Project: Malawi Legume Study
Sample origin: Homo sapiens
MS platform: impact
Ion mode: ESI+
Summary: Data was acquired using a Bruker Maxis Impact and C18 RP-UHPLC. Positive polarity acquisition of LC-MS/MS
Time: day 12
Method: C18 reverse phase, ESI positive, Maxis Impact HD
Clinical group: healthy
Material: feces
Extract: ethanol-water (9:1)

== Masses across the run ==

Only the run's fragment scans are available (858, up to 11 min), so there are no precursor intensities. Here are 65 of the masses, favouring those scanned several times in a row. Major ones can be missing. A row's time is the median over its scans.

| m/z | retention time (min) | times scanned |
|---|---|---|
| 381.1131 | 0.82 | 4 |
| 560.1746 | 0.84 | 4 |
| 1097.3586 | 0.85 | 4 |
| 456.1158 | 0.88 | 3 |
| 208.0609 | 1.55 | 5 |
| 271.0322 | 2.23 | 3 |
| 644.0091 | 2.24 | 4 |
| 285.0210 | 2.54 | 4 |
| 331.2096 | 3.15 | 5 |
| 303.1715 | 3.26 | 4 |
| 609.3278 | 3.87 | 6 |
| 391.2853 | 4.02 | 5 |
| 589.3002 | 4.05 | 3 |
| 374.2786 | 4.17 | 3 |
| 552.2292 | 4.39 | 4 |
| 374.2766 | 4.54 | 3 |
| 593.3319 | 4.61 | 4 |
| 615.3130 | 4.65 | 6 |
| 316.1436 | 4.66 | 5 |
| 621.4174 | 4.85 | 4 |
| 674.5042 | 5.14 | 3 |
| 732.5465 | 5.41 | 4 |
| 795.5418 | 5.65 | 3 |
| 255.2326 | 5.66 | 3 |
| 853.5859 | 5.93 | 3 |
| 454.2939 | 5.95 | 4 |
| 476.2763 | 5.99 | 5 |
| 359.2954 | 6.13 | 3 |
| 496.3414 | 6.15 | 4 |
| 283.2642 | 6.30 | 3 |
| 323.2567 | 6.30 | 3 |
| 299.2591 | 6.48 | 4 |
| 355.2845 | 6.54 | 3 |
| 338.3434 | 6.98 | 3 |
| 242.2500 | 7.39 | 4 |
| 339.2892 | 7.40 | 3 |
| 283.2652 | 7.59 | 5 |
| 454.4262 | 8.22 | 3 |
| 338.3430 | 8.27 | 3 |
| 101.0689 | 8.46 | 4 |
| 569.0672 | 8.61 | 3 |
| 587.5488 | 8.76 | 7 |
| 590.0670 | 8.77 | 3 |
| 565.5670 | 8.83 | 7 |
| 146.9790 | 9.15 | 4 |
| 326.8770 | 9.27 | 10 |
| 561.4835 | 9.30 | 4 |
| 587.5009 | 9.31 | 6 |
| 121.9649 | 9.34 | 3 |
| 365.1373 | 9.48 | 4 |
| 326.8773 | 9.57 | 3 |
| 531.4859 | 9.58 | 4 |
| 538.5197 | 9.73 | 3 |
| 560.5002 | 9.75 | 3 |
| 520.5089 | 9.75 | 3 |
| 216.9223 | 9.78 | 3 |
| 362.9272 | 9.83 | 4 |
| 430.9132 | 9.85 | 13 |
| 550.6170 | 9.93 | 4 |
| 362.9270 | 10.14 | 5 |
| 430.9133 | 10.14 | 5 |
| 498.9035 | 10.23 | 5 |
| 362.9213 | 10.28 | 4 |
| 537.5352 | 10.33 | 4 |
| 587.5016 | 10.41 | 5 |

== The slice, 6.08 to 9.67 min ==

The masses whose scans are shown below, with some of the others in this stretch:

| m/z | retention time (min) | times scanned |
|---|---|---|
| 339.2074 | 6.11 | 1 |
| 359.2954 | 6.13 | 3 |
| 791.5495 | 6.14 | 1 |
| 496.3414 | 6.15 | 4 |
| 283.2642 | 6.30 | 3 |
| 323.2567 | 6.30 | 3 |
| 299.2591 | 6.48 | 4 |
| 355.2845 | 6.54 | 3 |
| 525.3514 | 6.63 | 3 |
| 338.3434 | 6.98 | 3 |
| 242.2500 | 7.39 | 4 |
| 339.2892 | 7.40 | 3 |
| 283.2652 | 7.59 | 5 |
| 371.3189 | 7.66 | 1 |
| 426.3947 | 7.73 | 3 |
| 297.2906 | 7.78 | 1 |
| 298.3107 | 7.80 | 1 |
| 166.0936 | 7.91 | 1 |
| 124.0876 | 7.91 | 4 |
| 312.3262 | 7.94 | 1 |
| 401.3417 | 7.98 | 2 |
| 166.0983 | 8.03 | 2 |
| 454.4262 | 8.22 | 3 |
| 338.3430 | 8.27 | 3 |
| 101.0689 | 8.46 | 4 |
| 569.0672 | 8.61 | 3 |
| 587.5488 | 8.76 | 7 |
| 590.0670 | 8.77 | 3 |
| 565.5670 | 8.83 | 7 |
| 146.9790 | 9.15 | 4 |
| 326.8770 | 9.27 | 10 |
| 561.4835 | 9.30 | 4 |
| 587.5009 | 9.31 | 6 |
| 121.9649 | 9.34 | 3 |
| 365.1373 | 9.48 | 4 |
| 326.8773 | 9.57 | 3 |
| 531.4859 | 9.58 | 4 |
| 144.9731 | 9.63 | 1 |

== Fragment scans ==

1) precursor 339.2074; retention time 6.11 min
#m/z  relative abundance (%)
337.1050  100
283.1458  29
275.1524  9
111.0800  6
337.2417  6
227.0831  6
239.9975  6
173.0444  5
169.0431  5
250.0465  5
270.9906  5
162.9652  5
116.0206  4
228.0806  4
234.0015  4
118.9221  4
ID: Ion formula probably C21H27N2O2+. Much of the strong signal is not assigned to this ion.

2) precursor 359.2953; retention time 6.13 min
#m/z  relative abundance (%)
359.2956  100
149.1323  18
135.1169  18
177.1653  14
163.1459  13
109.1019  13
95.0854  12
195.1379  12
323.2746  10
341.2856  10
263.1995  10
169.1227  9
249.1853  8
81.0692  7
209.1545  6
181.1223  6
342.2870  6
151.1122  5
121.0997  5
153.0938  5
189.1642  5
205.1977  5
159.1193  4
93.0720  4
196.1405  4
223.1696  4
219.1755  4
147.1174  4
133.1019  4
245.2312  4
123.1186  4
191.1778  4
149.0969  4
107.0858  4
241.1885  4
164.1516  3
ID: The ion is C24H39O2+. Class: Steroids and steroid derivatives.
Annotated peaks:
- 81.0692 C6H9+
- 95.0854 C7H11+
- 107.0858 C8H11+
- 109.1019 C8H13+
- 133.1019 C10H13+
- 135.1169 C10H15+
- 147.1174 C11H15+
- 149.0969 C10H13O+
- 149.1323 C11H17+
- 151.1122 C10H15O+
- 169.1227 C10H17O2+ (C14H22 lost)
- 177.1653 C13H21+ (C11H18O2 lost)
- 181.1223 C11H17O2+ (C13H22 lost)
- 189.1642 C14H21+ (C10H18O2 lost)
- 195.1379 C12H19O2+ (C12H20 lost)
- 209.1545 C13H21O2+ (C11H18 lost)
- 219.1755 C15H23O+ (C9H16O lost)
- 223.1696 C14H23O2+ (C10H16 lost)
- 249.1853 C16H25O2+ (C8H14 lost)
- 263.1995 C17H27O2+ (C7H12 lost)
- 323.2746 C24H35+ (2 H2O lost)
- 341.2856 C24H37O+ (H2O lost)
- 359.2956 precursor

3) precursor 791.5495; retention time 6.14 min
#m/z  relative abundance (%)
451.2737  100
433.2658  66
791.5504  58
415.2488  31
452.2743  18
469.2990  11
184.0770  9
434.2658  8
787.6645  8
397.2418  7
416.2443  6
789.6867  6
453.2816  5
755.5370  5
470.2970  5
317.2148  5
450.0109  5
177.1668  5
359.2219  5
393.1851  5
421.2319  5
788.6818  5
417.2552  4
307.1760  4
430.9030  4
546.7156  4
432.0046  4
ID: Ion formula probably C44H81NaO8P+. This ion alone may not settle the call.

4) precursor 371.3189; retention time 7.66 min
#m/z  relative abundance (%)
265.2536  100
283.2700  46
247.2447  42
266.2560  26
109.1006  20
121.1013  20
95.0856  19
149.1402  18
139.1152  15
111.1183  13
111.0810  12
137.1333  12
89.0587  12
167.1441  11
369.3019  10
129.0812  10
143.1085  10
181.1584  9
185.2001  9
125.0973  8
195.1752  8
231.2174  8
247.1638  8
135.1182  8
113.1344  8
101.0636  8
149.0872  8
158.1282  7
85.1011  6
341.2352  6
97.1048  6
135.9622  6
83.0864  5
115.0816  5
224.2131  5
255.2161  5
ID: C22H43O4+; most likely C22H42O4 as [M+H]+. No structure assigned. Class: Fatty Acyls.
Ranked candidates for C22H42O4 [M+H]+:
- 0.08 12-butanoyloxyoctadecanoic acid, CCCCCCC(CCCCCCCCCCC(=O)O)OC(=O)CCC
- 0.06 9-butanoyloxyoctadecanoic acid, CCCCCCCCCC(CCCCCCCC(=O)O)OC(=O)CCC
- 0.86 something else
Annotated peaks:
- 83.0864 C6H11+
- 85.1011 C6H13+
- 95.0856 C7H11+
- 109.1006 C8H13+
- 111.0810 C7H11O+
- 121.1013 C9H13+
- 125.0973 C8H13O+
- 135.1182 C10H15+
- 137.1333 C10H17+
- 167.1441 C11H19O+
- 181.1584 C12H21O+ (C10H22O3 lost)
- 195.1752 C13H23O+ (C9H20O3 lost)
- 265.2536 C18H33O+ (C4H10O3 lost)

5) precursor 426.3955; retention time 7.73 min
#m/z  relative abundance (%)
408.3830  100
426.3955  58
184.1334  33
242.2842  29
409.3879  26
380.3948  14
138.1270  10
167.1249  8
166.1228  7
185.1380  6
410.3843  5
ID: The ion is C26H52NO3+. A better scan would help confirm this.
Annotated peaks:
- 138.1270 C9H16N+
- 166.1228 C10H16NO+
- 184.1334 C10H18NO2+
- 242.2842 C16H36N+ (C10H16O3 lost)
- 408.3830 C26H50NO2+ (H2O lost)
- 426.3955 precursor

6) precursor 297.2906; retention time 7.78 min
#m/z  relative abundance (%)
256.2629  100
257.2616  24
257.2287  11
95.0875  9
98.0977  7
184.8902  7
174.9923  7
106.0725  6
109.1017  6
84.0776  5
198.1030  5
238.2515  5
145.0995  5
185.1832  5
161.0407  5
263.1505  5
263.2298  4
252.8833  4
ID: Ion formula probably C18H37N2O+. A better scan would help confirm this.
Annotated peaks:
- 98.0977 C6H12N+ (C12H25NO lost)
- 109.1017 C8H13+ (C10H24N2O lost)
- 238.2515 C16H32N+ (C2H5NO lost)
- 256.2629 C16H34NO+ (C2H3N lost)

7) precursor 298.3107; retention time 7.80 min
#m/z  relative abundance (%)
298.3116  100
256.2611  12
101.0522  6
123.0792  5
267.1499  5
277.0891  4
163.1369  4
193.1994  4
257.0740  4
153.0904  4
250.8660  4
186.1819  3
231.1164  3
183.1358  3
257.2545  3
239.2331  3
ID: The ion is C19H40NO+.

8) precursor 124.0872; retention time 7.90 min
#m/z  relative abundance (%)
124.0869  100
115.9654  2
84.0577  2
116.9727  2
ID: Ion formula probably C6H10N3+.

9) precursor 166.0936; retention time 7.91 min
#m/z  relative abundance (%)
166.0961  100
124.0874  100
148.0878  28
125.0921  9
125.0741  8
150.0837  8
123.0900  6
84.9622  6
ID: C10H13O2+; most likely C10H12O2 as [M+H]+. No structure assigned. What was isolated is the M+1 isotope of that ion.

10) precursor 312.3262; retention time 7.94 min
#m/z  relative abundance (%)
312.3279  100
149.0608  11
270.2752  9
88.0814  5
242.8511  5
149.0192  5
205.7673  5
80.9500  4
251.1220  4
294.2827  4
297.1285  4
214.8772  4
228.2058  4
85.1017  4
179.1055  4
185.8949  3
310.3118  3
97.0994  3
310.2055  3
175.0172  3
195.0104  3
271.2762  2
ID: Ion formula probably C20H42NO+. A better scan would help confirm this.

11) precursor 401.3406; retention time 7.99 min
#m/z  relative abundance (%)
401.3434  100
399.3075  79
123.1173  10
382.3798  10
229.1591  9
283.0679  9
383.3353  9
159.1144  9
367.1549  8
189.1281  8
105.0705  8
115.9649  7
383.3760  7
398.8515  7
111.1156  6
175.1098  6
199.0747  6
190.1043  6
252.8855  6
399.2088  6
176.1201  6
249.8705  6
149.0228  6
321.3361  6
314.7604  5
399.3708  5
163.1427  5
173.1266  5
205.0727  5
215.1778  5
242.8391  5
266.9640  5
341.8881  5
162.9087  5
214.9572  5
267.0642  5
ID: Ion formula probably C27H45O2+.

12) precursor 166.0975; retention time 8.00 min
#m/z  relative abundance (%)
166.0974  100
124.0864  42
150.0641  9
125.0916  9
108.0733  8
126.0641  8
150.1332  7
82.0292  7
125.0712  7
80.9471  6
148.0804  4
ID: Neutral losses: C2H2O to 124.0864. Low-mass fragments fit 82.0292 C4H4NO+. Candidate ion formulas, none certain: C8H12N3O+ 0.10. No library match.

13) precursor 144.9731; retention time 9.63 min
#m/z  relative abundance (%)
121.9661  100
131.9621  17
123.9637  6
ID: Reads as inorganic or metal-containing ion.

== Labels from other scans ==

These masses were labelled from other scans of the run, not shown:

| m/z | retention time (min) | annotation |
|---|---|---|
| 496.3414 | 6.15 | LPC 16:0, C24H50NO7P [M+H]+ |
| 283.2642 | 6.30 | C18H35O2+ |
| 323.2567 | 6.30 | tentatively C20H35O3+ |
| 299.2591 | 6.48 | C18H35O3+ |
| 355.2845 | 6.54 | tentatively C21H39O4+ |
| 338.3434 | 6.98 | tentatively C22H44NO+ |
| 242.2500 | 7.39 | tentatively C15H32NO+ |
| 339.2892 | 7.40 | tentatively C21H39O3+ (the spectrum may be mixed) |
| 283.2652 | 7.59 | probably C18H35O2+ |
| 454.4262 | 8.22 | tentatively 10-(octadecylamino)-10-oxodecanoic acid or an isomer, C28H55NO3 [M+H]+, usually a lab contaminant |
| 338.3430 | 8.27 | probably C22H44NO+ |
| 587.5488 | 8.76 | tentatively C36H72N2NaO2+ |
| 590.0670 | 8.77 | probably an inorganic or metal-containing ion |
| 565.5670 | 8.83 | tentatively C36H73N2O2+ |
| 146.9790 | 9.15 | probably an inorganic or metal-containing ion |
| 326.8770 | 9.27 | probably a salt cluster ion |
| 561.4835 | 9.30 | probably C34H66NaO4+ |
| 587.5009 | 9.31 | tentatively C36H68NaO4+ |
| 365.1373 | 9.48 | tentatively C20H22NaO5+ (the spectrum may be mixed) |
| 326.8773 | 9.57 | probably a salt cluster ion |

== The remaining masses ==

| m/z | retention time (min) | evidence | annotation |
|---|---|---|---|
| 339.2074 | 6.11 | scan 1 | tentatively C21H27N2O2+ (the spectrum may be mixed) |
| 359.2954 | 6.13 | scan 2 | C24H39O2+ |
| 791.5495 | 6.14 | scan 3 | tentatively C44H81NaO8P+ |
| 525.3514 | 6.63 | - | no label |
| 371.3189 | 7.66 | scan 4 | probably C22H42O4 [M+H]+ |
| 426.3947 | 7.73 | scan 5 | probably C26H52NO3+ |
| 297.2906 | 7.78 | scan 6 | tentatively C18H37N2O+ |
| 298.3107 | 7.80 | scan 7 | probably C19H40NO+ |
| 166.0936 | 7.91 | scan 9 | perhaps an isotope peak of C10H13O2+ |
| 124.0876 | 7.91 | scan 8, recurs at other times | tentatively C6H10N3+ (perhaps background, or a peak's tail) |
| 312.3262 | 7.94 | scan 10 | tentatively C20H42NO+ |
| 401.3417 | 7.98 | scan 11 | tentatively C27H45O2+ |
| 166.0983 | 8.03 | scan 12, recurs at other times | no label (perhaps background, or a peak's tail) |
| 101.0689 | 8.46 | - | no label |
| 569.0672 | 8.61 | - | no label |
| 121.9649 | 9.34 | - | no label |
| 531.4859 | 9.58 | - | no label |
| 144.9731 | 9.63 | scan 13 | probably an inorganic or metal-containing ion |